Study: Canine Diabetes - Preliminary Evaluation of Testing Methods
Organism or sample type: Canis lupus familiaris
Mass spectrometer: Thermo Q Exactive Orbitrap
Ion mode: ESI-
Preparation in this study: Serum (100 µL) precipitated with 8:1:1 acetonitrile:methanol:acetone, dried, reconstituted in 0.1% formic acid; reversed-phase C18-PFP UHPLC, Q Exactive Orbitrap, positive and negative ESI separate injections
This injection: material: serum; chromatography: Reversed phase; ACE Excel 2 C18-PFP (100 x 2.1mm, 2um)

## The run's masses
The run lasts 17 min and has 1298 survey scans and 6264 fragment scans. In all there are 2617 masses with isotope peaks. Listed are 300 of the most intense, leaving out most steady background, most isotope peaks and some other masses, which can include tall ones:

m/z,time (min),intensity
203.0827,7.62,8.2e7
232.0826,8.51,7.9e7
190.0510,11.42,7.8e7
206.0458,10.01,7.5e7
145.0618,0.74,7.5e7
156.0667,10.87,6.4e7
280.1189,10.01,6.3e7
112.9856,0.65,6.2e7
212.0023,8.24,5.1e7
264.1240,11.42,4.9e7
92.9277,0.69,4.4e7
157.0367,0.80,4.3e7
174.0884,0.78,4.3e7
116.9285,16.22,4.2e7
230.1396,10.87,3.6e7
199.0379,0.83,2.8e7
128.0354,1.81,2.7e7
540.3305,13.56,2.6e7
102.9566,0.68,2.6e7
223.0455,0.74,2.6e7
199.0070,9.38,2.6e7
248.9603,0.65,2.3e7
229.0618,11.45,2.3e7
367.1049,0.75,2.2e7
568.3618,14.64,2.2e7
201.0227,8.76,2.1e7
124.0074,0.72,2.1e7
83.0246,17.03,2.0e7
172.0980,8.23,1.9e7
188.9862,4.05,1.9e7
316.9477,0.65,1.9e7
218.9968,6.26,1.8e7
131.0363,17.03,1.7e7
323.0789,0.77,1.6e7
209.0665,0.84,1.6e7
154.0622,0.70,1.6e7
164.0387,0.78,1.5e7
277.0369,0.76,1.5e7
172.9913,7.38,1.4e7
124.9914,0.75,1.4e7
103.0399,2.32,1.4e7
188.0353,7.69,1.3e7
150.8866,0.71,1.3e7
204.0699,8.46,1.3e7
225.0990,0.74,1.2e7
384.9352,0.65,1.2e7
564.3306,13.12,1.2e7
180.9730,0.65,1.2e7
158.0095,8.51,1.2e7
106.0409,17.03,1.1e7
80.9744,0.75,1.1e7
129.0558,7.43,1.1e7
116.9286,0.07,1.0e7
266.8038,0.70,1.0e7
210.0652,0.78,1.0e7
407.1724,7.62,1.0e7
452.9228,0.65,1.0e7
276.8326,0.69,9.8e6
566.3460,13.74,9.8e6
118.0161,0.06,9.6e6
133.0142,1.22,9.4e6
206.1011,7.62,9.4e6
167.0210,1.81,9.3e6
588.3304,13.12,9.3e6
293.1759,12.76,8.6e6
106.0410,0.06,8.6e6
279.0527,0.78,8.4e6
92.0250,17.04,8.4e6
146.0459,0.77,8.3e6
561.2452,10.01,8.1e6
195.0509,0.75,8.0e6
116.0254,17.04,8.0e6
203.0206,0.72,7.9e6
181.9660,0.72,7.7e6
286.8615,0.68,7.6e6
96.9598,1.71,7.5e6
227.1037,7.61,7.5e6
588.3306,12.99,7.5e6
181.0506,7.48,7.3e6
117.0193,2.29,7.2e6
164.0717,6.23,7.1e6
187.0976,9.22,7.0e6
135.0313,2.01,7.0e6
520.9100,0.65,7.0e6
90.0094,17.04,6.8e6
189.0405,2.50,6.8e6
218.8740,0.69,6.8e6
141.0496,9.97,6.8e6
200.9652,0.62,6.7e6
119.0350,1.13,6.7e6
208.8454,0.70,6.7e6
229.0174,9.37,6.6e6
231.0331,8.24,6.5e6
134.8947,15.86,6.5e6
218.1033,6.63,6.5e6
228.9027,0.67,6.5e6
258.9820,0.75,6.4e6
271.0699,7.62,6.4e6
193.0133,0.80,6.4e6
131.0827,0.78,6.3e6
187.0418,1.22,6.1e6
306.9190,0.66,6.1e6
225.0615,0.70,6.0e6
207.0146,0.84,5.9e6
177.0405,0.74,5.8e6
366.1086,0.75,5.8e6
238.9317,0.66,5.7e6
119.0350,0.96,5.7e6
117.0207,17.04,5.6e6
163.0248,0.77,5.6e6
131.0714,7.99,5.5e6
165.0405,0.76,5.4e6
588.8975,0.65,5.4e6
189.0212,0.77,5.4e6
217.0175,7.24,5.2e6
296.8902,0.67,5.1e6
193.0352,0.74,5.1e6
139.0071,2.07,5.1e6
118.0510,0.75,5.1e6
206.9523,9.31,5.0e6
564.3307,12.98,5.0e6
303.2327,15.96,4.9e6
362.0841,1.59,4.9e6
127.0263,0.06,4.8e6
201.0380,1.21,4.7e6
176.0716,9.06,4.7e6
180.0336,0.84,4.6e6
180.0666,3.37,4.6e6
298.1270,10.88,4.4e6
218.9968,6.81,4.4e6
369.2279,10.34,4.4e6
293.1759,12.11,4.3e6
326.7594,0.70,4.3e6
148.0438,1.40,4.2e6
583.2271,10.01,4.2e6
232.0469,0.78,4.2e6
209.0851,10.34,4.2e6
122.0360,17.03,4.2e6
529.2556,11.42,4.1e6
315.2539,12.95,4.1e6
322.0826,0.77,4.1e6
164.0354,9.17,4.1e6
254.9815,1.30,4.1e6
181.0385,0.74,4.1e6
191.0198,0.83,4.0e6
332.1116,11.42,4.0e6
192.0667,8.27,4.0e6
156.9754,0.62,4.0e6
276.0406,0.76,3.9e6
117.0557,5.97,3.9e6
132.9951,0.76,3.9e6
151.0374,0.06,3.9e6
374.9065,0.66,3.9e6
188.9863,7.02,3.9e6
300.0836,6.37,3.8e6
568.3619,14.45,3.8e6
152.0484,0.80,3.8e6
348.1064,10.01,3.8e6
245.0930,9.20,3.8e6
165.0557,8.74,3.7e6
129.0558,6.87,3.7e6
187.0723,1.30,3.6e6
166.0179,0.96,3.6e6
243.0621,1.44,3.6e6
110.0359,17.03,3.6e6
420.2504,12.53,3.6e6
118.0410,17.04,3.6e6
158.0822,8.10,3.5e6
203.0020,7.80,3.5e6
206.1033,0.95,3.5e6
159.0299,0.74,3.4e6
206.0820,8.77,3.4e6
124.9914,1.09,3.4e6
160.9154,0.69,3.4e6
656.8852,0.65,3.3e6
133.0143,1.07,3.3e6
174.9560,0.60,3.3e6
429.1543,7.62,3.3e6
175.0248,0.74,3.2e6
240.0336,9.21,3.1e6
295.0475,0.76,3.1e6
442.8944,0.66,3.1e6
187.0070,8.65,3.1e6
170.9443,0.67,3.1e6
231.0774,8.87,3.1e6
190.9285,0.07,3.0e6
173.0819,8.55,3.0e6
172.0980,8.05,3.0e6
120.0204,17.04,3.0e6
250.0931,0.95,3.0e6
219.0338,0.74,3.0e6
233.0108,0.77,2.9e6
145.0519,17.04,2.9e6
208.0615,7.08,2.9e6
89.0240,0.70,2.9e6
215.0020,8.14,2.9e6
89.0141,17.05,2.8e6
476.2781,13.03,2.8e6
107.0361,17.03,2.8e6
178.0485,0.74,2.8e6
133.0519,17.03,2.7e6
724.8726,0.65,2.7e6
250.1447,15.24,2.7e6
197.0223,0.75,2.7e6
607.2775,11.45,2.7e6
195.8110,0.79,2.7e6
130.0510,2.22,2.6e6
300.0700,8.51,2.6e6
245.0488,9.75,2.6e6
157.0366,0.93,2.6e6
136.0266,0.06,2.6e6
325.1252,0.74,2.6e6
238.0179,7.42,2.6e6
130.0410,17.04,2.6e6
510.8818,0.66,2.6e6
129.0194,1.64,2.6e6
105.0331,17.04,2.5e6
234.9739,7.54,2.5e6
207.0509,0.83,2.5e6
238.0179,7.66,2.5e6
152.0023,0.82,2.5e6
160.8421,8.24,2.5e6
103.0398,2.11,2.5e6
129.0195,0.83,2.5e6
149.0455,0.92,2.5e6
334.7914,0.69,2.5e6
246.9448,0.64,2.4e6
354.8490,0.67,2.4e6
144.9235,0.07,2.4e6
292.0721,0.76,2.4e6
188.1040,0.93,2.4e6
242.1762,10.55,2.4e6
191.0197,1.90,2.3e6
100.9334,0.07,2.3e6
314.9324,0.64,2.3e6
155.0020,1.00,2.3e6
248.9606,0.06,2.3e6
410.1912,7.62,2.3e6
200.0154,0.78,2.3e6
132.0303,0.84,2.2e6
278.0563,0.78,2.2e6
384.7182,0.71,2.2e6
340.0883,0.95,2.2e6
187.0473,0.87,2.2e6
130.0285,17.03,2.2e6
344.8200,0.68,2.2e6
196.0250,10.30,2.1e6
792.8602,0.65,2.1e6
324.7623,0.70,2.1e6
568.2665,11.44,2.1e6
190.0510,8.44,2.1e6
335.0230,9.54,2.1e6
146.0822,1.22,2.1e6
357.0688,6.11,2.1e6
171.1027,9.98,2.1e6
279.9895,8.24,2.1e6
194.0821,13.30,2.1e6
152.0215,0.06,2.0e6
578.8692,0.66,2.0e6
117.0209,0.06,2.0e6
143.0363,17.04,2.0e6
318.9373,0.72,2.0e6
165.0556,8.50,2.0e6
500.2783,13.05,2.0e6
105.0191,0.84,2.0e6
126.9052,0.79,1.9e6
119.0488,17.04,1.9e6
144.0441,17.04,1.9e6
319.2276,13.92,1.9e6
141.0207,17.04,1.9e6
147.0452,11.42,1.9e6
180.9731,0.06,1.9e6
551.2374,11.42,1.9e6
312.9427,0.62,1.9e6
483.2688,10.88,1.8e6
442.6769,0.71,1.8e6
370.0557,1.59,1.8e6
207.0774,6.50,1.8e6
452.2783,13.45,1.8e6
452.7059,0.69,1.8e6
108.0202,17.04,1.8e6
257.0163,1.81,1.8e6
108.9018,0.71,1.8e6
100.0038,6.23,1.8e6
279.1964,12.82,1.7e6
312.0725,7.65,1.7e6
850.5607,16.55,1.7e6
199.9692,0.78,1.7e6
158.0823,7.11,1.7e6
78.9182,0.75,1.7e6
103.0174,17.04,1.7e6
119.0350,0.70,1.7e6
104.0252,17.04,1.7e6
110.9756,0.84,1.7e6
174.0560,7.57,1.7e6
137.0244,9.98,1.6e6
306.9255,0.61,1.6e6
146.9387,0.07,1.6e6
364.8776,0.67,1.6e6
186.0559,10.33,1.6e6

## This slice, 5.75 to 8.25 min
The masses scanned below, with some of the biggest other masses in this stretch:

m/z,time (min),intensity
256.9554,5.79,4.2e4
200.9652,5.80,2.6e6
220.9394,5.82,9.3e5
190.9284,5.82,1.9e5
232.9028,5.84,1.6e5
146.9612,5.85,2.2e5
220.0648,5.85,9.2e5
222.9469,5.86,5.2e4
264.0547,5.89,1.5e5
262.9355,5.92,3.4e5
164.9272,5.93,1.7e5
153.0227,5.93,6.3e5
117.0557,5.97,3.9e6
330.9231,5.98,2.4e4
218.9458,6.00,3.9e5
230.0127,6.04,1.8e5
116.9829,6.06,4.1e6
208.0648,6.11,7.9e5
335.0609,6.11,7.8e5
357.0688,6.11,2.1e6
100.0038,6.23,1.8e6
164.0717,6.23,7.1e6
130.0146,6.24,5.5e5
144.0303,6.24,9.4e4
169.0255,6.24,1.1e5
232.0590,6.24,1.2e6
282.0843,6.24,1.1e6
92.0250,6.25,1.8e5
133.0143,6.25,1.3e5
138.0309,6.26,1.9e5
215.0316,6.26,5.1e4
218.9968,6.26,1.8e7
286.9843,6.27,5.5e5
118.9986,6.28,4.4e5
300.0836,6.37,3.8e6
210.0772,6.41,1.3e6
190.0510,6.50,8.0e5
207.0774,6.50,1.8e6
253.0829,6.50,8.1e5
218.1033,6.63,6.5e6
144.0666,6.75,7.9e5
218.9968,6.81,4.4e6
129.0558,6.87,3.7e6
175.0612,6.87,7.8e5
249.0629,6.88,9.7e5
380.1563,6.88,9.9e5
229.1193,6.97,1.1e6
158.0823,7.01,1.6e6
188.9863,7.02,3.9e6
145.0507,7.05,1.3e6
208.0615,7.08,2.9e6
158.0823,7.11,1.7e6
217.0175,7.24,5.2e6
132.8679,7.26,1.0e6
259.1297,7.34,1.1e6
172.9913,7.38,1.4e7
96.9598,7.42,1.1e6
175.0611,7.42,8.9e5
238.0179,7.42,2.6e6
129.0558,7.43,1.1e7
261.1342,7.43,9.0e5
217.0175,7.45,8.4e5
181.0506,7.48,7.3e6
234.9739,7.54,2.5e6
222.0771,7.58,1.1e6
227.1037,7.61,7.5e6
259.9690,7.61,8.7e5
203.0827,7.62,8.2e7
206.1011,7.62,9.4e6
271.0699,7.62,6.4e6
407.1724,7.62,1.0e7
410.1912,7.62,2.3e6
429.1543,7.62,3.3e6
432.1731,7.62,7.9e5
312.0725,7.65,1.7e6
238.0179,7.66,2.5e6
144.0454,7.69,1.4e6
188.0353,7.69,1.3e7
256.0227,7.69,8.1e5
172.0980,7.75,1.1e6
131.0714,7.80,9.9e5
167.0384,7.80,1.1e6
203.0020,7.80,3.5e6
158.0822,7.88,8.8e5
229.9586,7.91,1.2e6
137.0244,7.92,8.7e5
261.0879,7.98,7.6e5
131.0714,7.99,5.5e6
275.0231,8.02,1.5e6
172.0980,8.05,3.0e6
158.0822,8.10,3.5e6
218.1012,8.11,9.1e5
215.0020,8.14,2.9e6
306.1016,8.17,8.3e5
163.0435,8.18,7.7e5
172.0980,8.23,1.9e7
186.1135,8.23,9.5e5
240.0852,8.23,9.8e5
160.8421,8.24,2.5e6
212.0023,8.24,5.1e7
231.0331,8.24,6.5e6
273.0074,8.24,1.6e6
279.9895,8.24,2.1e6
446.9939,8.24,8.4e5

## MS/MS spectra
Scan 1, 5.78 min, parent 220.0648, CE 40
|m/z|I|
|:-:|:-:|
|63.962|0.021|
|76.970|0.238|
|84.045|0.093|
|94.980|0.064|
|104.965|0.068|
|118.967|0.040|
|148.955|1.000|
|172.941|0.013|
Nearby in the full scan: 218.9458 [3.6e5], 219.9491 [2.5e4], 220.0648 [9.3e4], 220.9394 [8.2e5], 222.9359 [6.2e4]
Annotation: C8H14NO4S-; most likely C8H15NO4S as [M-H]-. No structure assigned. Some main peaks are unassigned, so the spectrum may be mixed.

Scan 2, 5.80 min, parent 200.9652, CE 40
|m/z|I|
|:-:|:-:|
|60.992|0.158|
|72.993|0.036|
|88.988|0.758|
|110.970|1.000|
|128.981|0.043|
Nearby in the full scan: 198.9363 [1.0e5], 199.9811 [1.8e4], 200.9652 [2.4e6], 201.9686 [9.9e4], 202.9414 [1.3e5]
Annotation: Reads as inorganic or metal-containing ion.

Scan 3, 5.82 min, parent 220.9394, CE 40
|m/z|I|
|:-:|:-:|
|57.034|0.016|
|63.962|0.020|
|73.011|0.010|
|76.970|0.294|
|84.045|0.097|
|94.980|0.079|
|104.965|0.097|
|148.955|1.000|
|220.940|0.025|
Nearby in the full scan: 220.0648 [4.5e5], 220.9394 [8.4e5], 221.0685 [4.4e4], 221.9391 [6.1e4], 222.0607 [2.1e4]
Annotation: Reads as inorganic or metal-containing ion.

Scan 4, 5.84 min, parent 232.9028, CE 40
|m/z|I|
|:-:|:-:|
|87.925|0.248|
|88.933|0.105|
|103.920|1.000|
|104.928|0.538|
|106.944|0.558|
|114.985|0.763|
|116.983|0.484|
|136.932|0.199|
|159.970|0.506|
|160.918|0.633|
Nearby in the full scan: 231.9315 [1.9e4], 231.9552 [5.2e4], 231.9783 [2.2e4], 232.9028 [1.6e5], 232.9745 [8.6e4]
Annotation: Reads as inorganic or metal-containing ion.

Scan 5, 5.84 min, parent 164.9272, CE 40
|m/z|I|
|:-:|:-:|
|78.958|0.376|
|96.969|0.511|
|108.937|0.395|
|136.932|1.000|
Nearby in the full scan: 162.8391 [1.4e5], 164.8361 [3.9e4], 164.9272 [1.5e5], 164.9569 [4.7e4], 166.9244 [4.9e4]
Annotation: Reads as inorganic or metal-containing ion.

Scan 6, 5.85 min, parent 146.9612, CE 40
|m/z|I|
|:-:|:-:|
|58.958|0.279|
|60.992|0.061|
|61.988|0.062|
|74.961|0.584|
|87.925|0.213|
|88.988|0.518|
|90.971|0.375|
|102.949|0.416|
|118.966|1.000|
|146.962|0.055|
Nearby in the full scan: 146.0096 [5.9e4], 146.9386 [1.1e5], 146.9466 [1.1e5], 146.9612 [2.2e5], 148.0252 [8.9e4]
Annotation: Reads as inorganic or metal-containing ion. The spectrum may be mixed.

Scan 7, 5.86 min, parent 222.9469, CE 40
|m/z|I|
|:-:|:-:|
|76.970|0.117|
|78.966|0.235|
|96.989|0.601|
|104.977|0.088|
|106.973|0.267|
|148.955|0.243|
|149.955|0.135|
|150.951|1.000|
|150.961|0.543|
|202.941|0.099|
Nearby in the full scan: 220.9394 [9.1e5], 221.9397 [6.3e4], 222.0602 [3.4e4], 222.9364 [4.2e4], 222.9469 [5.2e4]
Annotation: Reads as inorganic or metal-containing ion.

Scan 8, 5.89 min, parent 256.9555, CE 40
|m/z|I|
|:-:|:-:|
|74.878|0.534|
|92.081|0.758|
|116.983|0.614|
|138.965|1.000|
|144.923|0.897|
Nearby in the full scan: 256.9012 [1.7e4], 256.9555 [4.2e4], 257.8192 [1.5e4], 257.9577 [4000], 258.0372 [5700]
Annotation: Reads as inorganic or metal-containing ion.

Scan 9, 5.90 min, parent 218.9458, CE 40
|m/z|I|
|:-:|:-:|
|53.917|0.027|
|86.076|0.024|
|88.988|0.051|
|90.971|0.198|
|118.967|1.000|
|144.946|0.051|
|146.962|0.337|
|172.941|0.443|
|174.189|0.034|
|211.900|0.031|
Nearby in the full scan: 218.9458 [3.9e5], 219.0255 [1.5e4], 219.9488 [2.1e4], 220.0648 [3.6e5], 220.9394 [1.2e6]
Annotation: Reads as inorganic or metal-containing ion.

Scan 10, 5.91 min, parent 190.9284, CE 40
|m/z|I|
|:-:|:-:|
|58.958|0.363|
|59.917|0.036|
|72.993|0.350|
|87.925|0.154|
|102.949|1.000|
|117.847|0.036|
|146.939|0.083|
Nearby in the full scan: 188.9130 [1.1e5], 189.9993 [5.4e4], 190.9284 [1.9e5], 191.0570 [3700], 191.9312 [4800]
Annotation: Reads as inorganic or metal-containing ion.

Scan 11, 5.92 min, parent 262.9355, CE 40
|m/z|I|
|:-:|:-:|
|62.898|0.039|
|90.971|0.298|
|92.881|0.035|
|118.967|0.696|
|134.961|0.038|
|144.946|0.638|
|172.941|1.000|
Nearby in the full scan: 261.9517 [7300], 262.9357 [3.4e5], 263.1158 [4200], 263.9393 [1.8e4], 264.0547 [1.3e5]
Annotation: Reads as inorganic or metal-containing ion.

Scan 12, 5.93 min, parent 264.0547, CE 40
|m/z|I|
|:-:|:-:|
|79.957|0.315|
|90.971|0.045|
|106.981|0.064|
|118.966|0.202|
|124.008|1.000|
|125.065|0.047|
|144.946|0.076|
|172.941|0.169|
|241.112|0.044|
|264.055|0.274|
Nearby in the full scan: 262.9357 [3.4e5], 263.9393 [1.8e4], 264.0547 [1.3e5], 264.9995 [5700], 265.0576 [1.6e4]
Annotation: Tentative formulas, best first: C9H14NO6S- 0.66. Top candidate: [M-H]- of C9H15NO6S. Assuming C9H14NO6S-: fragment formulas: 124.008 C2H6NO3S-, 106.981 C2H3O3S-.

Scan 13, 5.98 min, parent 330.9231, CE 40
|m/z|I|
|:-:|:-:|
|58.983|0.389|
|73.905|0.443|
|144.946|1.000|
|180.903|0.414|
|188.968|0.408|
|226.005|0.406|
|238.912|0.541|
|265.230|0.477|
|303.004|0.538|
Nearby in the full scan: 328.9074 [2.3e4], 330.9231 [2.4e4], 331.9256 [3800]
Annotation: Reads as inorganic or metal-containing ion.

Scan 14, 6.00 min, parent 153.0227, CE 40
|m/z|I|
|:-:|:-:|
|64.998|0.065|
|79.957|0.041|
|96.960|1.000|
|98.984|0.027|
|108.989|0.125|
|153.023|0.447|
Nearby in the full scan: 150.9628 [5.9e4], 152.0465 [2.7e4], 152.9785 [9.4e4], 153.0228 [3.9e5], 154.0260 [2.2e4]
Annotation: C4H9O4S-; most likely C4H10O4S as [M-H]-. No structure assigned. Class: Organic sulfuric acids and derivatives.
Assigned peaks: 153.023 C4H9O4S- (precursor) | 96.960 HO4S- (C4H8 lost)
Chance of each structure for C4H10O4S [M-H]-: 0.29 Butyl hydrogen sulfate, CCCCOS(=O)(=O)O | 0.05 2-methylpropyl hydrogen sulfate, CC(C)COS(=O)(=O)O | 0.66 not listed

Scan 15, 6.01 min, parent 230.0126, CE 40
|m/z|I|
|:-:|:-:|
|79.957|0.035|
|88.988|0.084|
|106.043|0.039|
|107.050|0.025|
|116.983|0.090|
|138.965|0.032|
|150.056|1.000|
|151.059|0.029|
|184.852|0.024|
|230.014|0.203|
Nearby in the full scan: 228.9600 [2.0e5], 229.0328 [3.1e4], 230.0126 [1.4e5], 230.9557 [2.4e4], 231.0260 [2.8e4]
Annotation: Likely Paracetamol sulfate, CC(=O)Nc1ccc(OS(=O)(=O)O)cc1 (C8H9NO5S, [M-H]-).
Assigned peaks: 230.014 C8H8NO5S- (precursor) | 150.056 C8H8NO2- (*Oc1ccc(NC(C)=O)cc1) | 116.983 C3HO5- | 88.988 C2HO4-
Chance of each structure for C8H9NO5S [M-H]-: 0.84 Paracetamol sulfate, CC(=O)Nc1ccc(OS(=O)(=O)O)cc1 | 0.16 not listed

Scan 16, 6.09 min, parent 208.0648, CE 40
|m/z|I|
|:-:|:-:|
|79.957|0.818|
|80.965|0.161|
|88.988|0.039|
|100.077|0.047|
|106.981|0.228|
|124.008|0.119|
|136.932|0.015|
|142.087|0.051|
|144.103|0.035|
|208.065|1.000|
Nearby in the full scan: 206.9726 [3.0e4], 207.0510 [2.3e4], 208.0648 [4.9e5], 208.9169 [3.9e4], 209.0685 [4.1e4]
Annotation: C7H14NO4S-; most likely C7H15NO4S as [M-H]-. No structure assigned.
Assigned peaks: 208.065 C7H14NO4S- (precursor) | 144.103 C7H14NO2- (O2S lost) | 142.087 C7H12NO2- (H2O2S lost) | 124.008 C2H6NO3S- (C5H8O lost) | 106.981 C2H3O3S- | 100.077 C5H10NO- | 88.988 C2HO4- | 80.965 HO3S-

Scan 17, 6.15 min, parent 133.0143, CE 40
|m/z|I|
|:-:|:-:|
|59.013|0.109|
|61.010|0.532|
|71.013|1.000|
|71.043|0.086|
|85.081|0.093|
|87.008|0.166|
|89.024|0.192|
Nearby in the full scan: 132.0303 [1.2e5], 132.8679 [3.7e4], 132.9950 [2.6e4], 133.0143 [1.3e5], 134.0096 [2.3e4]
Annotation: The ion is C4H5O5-.
Assigned peaks: 89.024 C3H5O3- (CO2 lost) | 87.008 C3H3O3- (CH2O2 lost) | 71.013 C3H3O2- (CH2O3 lost) | 59.013 C2H3O2- (C2H2O3 lost)

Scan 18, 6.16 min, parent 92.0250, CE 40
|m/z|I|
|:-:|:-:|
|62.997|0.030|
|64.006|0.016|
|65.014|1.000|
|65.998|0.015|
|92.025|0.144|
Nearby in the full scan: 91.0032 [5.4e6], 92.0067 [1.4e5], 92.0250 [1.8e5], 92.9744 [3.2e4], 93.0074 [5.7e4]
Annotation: C4H2N3-; most likely C4H3N3 as [M-H]-. No structure assigned. Class: Organonitrogen compounds.
Assigned peaks: 92.025 C4H2N3- (precursor) | 65.014 C3HN2- (HCN lost)
Chance of each structure for C4H3N3 [M-H]-: 0.29 2-(aminomethylidene)propanedinitrile, N#CC(C#N)=CN | 0.05 2-aminobut-2-enedinitrile, N#CC=C(N)C#N | 0.04 1H-pyrazole-4-carbonitrile, N#Cc1cn[nH]c1 | 0.62 not listed

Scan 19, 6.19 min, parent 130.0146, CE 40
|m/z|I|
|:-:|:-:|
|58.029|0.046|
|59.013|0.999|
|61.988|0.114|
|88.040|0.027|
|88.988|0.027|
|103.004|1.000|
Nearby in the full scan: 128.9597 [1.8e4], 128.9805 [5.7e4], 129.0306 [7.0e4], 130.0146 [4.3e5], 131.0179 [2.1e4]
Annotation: The ion is C4H4NO4-.
Assigned peaks: 103.004 C3H3O4- (HCN lost) | 59.013 C2H3O2- (C2HNO2 lost) | 58.029 C2H4NO- (C2O3 lost)

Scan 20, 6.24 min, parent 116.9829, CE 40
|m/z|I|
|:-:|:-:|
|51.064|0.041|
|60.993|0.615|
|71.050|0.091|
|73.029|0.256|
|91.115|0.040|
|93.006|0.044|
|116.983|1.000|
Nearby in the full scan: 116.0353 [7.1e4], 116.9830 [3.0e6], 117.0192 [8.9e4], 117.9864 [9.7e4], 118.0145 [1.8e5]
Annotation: C3HO5-; most likely C3H2O5 as [M-H]-. No structure assigned. Class: Carboxylic acids and derivatives.
Assigned peaks: 116.983 C3HO5- (precursor) | 60.993 CHO3- (C2O2 lost)
Chance of each structure for C3H2O5 [M-H]-: 0.14 O=C1OC(=O)C(O)O1 (in silico) | 0.14 carboxy 2-oxoacetate, O=CC(=O)OC(=O)O | 0.03 Mesoxalic acid, O=C(O)C(=O)C(=O)O | 0.69 not listed

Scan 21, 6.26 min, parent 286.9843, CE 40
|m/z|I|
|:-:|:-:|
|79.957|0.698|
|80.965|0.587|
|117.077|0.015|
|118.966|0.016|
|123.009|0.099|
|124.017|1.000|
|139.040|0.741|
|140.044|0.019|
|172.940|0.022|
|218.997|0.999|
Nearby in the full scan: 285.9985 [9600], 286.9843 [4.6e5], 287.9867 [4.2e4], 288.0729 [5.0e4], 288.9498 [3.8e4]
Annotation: C8H8NaO8S-; most likely C7H8O6S as [M-H+HCOONa]-. No structure assigned. Class: Organic sulfuric acids and derivatives. Another ion of the same compound would help confirm this.
Assigned peaks: 218.997 C7H7O6S- (CHNaO2 lost) | 139.040 C7H7O3- | 124.017 C6H4O3-• | 80.965 HO3S-

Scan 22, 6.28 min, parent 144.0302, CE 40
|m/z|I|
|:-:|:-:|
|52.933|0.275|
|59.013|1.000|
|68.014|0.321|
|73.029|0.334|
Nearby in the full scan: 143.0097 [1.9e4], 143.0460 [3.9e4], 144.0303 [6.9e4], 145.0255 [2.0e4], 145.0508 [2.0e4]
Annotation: The ion is C5H6NO4-.
Assigned peaks: 73.029 C3H5O2- (C2HNO2 lost) | 68.014 C3H2NO- (C2H4O3 lost) | 59.013 C2H3O2- (C3H3NO2 lost)

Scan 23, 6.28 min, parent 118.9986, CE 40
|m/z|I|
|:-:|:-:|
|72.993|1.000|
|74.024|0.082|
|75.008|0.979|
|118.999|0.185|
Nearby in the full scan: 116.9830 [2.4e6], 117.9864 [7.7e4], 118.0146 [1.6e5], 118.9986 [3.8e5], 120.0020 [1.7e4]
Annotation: The ion is C3H3O5-.
Assigned peaks: 118.999 C3H3O5- (precursor) | 75.008 C2H3O3- (CO2 lost) | 72.993 C2HO3- (CH2O2 lost)

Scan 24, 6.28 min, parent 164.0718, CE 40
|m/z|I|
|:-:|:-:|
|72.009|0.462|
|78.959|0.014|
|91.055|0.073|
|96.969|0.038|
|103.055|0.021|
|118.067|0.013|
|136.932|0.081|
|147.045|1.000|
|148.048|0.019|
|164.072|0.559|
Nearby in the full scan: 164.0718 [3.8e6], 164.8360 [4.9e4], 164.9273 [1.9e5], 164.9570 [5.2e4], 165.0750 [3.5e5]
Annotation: C9H11NO2, seen as [M-H]-. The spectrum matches Phenylalanine, NC(Cc1ccccc1)C(=O)O (MSI level 2). Class: Organic acids and derivatives / Carboxylic acids and derivatives.
Assigned peaks: 164.072 C9H10NO2- (precursor) | 147.045 C9H7O2- (NH3 lost) | 91.055 C7H7- (*Cc1ccccc1) | 72.009 C2H2NO2- (C7H8 lost)

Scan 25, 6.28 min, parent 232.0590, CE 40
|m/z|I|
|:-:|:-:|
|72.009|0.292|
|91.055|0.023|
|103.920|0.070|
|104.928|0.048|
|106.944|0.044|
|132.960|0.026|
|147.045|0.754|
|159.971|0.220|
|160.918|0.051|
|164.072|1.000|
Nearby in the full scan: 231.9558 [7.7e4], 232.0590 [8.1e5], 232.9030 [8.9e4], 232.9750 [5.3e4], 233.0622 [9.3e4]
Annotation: Elutes with scan 24, and together they fit one molecule, C9H11NO2, as [M-H]- there and [M-H+HCOONa]- here. Best structure, with high confidence: Phenylalanine, NC(Cc1ccccc1)C(=O)O (C9H11NO2, [M-H+HCOONa]-). Class: Carboxylic acids and derivatives. Another ion of the same compound would help confirm this.
Assigned peaks: 164.072 C9H10NO2- (CHNaO2 lost) | 147.045 C9H7O2- (*C(Cc1ccccc1)C(=O)O) | 72.009 C2H2NO2-

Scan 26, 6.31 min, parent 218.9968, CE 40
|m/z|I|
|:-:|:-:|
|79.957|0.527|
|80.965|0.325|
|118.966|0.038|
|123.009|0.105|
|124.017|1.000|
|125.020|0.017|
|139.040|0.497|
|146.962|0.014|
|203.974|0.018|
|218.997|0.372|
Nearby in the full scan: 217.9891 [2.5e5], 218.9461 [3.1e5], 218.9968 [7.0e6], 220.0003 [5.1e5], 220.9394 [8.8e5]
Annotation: Elutes with scan 21, and the two masses fit one molecule, C7H8O6S, as [M-H+HCOONa]- there and [M-H]- here. So this ion is probably C7H7O6S-.
Assigned peaks: 218.997 C7H7O6S- (precursor) | 139.040 C7H7O3- (SO3 lost) | 124.017 C6H4O3-• | 80.965 HO3S-

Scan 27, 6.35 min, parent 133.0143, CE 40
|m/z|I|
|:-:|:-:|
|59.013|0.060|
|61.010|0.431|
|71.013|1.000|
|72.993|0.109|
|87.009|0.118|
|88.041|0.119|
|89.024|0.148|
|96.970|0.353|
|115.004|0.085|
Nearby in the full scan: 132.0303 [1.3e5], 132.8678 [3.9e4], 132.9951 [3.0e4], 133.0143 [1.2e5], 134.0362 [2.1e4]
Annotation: The ion is C4H5O5-.
Assigned peaks: 115.004 C4H3O4- (H2O lost) | 89.024 C3H5O3- (CO2 lost) | 87.009 C3H3O3- (CH2O2 lost) | 72.993 C2HO3- (C2H4O2 lost) | 71.013 C3H3O2- (CH2O3 lost) | 59.013 C2H3O2- (C2H2O3 lost)

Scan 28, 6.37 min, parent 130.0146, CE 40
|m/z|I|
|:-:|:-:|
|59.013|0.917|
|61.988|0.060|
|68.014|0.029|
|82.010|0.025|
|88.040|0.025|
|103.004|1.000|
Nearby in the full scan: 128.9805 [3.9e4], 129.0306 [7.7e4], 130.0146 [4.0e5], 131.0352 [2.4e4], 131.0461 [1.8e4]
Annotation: The ion is C4H4NO4-.
Assigned peaks: 103.004 C3H3O4- (HCN lost) | 59.013 C2H3O2- (C2HNO2 lost)

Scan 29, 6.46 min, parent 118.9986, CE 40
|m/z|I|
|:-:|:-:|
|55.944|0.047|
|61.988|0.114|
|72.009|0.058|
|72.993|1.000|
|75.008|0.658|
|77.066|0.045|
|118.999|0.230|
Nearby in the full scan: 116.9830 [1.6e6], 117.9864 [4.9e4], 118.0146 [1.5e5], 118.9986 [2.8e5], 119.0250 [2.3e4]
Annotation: The ion is C3H3O5-.
Assigned peaks: 118.999 C3H3O5- (precursor) | 75.008 C2H3O3- (CO2 lost) | 72.993 C2HO3- (CH2O2 lost)

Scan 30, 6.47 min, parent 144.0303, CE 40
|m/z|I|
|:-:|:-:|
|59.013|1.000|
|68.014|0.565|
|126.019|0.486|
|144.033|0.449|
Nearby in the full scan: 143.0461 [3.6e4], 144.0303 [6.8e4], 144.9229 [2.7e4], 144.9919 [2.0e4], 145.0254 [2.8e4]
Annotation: The ion is C5H6NO4-.
Assigned peaks: 126.019 C5H4NO3- (H2O lost) | 68.014 C3H2NO- (C2H4O3 lost) | 59.013 C2H3O2- (C3H3NO2 lost)

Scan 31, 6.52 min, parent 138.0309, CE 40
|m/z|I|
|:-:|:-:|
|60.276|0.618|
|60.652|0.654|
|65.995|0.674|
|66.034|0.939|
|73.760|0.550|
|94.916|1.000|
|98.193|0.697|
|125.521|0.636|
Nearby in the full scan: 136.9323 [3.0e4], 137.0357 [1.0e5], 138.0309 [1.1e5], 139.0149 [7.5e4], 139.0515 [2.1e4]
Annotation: The ion is C5H4N3O2-. This scan alone may not settle the call. Some main peaks are unassigned, so the spectrum may be mixed.

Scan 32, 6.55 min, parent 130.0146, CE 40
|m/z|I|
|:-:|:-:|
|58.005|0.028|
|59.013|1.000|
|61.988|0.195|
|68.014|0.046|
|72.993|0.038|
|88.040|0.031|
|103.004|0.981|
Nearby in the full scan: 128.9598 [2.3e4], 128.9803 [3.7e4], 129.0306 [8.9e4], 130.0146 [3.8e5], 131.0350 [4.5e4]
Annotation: The ion is C4H4NO4-.
Assigned peaks: 103.004 C3H3O4- (HCN lost) | 68.014 C3H2NO- (CH2O3 lost) | 59.013 C2H3O2- (C2HNO2 lost)

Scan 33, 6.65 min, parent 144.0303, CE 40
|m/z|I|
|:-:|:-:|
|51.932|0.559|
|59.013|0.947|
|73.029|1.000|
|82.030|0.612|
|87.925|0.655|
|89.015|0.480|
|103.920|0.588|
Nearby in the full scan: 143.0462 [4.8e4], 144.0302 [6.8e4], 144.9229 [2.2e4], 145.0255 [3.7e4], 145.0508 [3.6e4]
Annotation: The ion is C5H6NO4-.
Assigned peaks: 82.030 C4H4NO- (CH2O3 lost) | 73.029 C3H5O2- (C2HNO2 lost) | 59.013 C2H3O2- (C3H3NO2 lost)

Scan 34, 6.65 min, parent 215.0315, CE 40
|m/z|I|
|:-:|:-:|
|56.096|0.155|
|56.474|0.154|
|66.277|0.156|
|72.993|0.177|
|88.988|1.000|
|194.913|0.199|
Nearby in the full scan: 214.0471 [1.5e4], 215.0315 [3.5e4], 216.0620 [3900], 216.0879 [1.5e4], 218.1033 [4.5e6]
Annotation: Best ion formula, uncertain: C7H7N2O6-. Another ion of the same compound would help confirm this.
Assigned peaks: 88.988 C2HO4- | 72.993 C2HO3-

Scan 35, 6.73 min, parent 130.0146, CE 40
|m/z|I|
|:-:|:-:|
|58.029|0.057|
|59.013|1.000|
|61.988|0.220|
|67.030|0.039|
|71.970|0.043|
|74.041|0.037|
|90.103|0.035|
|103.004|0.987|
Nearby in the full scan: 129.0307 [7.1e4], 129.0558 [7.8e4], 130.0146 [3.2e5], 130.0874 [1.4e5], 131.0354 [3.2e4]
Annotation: The ion is C4H4NO4-.
Assigned peaks: 103.004 C3H3O4- (HCN lost) | 59.013 C2H3O2- (C2HNO2 lost) | 58.029 C2H4NO- (C2O3 lost)

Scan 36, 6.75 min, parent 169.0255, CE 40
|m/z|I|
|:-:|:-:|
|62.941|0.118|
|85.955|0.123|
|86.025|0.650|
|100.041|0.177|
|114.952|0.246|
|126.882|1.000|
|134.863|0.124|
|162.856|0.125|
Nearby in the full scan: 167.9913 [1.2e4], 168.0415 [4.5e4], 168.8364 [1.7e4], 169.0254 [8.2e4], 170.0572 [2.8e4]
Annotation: Best ion formula, uncertain: C6H5N2O4-. This scan alone may not settle the call. Some main peaks are unassigned, so the spectrum may be mixed.

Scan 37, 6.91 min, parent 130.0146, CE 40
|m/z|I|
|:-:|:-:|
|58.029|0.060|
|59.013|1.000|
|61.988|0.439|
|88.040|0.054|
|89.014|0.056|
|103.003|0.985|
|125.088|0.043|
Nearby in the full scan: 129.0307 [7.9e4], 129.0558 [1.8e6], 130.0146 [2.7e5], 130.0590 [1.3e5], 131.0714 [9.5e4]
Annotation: The ion is C4H4NO4-.
Assigned peaks: 103.003 C3H3O4- (HCN lost) | 59.013 C2H3O2- (C2HNO2 lost) | 58.029 C2H4NO- (C2O3 lost)

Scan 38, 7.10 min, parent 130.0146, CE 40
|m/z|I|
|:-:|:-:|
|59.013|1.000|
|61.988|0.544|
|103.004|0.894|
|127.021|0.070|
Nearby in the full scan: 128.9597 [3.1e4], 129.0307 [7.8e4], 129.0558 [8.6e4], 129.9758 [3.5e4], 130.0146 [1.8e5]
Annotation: The ion is C4H4NO4-.
Assigned peaks: 103.004 C3H3O4- (HCN lost) | 59.013 C2H3O2- (C2HNO2 lost)

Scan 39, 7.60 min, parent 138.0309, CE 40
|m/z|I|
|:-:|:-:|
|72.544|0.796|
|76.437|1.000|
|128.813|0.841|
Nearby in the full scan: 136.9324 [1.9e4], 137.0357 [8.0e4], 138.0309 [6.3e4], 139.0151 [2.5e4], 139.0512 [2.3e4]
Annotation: The ion is C5H4N3O2-. This scan alone may not settle the call. Some main peaks are unassigned, so the spectrum may be mixed.

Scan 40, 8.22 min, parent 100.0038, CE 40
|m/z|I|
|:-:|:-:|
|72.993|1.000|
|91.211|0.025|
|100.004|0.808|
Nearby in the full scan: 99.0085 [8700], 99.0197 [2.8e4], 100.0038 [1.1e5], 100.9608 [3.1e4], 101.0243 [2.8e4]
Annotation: C3H2NO3-; most likely C3H3NO3 as [M-H]-. No structure assigned. This scan alone may not settle the call.
Assigned peaks: 100.004 C3H2NO3- (precursor) | 72.993 C2HO3- (HCN lost)
Chance of each structure for C3H3NO3 [M-H]-: 0.11 2-cyano-2-hydroxyacetic acid, N#CC(O)C(=O)O (in silico) | 0.03 4-hydroxy-2H-1,2-oxazol-5-one, O=c1o[nH]cc1O | 0.86 not listed

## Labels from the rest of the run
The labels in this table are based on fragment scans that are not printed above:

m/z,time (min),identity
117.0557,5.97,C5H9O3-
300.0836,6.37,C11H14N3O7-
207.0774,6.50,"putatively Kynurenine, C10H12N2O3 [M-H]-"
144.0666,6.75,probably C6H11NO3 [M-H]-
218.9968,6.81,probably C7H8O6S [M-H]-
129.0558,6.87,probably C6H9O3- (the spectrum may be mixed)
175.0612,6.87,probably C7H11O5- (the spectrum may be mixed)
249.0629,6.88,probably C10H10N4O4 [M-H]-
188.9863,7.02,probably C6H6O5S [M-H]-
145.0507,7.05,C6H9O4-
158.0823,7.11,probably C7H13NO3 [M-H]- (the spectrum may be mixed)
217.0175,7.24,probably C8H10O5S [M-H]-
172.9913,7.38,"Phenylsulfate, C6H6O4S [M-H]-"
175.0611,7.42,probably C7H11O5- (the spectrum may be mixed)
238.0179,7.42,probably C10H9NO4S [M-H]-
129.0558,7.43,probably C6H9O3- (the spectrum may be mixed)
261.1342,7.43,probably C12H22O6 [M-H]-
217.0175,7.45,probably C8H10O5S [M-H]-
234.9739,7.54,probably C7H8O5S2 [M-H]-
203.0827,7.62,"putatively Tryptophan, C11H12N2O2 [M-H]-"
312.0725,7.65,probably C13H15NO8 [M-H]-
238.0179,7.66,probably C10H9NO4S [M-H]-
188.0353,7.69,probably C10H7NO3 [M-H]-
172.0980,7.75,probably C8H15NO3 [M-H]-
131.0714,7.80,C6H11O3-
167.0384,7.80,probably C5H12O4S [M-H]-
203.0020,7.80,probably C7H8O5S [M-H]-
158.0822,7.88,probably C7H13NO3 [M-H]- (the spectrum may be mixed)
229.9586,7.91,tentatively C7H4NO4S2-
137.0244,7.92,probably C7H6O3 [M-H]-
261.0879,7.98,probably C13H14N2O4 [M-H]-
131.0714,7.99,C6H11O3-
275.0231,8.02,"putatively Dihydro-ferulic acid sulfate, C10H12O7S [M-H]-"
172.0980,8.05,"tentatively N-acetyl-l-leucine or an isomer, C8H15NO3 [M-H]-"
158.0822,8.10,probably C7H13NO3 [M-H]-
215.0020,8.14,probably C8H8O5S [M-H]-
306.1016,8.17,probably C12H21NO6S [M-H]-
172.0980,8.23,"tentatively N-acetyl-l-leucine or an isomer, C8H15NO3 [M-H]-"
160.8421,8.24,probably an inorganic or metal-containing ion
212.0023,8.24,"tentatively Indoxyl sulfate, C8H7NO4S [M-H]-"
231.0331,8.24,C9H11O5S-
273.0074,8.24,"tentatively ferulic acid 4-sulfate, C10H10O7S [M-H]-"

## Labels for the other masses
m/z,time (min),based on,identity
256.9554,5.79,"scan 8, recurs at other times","probably an inorganic or metal-containing ion (perhaps background, or a peak's tail)"
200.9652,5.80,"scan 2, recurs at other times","probably an inorganic or metal-containing ion (perhaps background, or a peak's tail)"
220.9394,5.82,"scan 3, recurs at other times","probably an inorganic or metal-containing ion (perhaps background, or a peak's tail)"
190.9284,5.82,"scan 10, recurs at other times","probably an inorganic or metal-containing ion (perhaps background, or a peak's tail)"
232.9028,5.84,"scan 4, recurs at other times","probably an inorganic or metal-containing ion (perhaps background, or a peak's tail)"
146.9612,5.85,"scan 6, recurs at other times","probably an inorganic or metal-containing ion (perhaps background, or a peak's tail)"
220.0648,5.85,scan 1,probably C8H15NO4S [M-H]- (the spectrum may be mixed)
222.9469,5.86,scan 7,probably an inorganic or metal-containing ion
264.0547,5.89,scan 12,unknown
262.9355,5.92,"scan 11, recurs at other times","probably an inorganic or metal-containing ion (perhaps background, or a peak's tail)"
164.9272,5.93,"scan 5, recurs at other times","probably an inorganic or metal-containing ion (perhaps background, or a peak's tail)"
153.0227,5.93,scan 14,probably C4H10O4S [M-H]-
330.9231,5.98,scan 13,probably an inorganic or metal-containing ion
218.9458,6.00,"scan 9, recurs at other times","probably an inorganic or metal-containing ion (perhaps background, or a peak's tail)"
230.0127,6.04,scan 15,"likely Paracetamol sulfate, C8H9NO5S [M-H]-"
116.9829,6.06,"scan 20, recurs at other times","probably C3H2O5 [M-H]- (perhaps background, or a peak's tail)"
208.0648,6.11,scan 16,probably C7H15NO4S [M-H]-
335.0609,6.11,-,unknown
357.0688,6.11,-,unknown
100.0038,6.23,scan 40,probably C3H3NO3 [M-H]-
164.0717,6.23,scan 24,"putatively Phenylalanine, C9H11NO2 [M-H]-"
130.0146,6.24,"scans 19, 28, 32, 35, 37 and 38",C4H4NO4-
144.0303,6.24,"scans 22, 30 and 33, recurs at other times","C5H6NO4- (perhaps background, or a peak's tail)"
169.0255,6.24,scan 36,tentatively C6H5N2O4- (the spectrum may be mixed)
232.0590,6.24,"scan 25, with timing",probably [M-H+HCOONa]- of the molecule that gives 164.0717 (putatively Phenylalanine)
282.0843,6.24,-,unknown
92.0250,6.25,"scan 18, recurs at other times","probably C4H3N3 [M-H]- (perhaps background, or a peak's tail)"
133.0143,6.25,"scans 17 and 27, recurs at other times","C4H5O5- (perhaps background, or a peak's tail)"
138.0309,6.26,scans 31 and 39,probably C5H4N3O2- (the spectrum may be mixed)
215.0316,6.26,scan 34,tentatively C7H7N2O6-
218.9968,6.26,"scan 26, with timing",probably [M-H]- of the molecule that gives 286.9843 (C7H8O6S)
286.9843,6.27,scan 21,probably C7H8O6S [M-H+HCOONa]-
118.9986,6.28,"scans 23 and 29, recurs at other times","C3H3O5- (perhaps background, or a peak's tail)"
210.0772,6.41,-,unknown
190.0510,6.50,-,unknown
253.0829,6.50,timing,probably [M+HCOO]- of the molecule that gives 207.0774 (putatively Kynurenine)
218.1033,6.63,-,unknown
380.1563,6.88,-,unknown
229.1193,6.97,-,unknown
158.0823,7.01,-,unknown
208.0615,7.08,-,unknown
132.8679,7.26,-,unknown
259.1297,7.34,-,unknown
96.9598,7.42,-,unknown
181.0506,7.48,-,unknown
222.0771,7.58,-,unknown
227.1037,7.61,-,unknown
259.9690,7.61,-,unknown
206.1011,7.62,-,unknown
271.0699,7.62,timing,probably [M-H+HCOONa]- of the molecule that gives 203.0827 (putatively Tryptophan)
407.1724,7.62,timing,probably [2M-H]- of the molecule that gives 203.0827 (putatively Tryptophan)
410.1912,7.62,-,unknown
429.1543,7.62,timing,probably [2M+Na-2H]- of the molecule that gives 203.0827 (putatively Tryptophan)
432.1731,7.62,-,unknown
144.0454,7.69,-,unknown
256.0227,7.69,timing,probably [M-H+HCOONa]- of the molecule that gives 188.0353 (C10H7NO3)
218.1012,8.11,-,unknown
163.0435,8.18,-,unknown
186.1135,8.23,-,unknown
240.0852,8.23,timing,probably [M-H+HCOONa]- of the molecule that gives 172.0980 (tentatively N-acetyl-l-leucine or an isomer)
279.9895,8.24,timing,probably [M-H+HCOONa]- of the molecule that gives 212.0023 (tentatively Indoxyl sulfate)
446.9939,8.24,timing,probably [2M+Na-2H]- of the molecule that gives 212.0023 (tentatively Indoxyl sulfate)

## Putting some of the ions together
- At 6.23 min, 2 masses probably come from one molecule, putatively Phenylalanine (C9H11NO2): 164.0717 [M-H]- and 232.0590 [M-H+HCOONa]-.
- At 6.27 min, 2 masses probably come from one molecule, C7H8O6S: 286.9843 [M-H+HCOONa]- and 218.9968 [M-H]-.
- At 6.50 min, 2 masses probably come from one molecule, putatively Kynurenine (C10H12N2O3): 207.0774 [M-H]- and 253.0829 [M+HCOO]-.
- At 7.62 min, 4 masses probably come from one molecule, putatively Tryptophan (C11H12N2O2): 203.0827 [M-H]-, 271.0699 [M-H+HCOONa]-, 407.1724 [2M-H]- and 429.1543 [2M+Na-2H]-.
- At 7.69 min, 2 masses probably come from one molecule, C10H7NO3: 188.0353 [M-H]- and 256.0227 [M-H+HCOONa]-.
- At 8.23 min, 2 masses probably come from one molecule, tentatively N-acetyl-l-leucine or an isomer (C8H15NO3): 172.0980 [M-H]- and 240.0852 [M-H+HCOONa]-.
- At 8.24 min, 3 masses probably come from one molecule, tentatively Indoxyl sulfate (C8H7NO4S): 212.0023 [M-H]-, 279.9895 [M-H+HCOONa]- and 446.9939 [2M+Na-2H]-.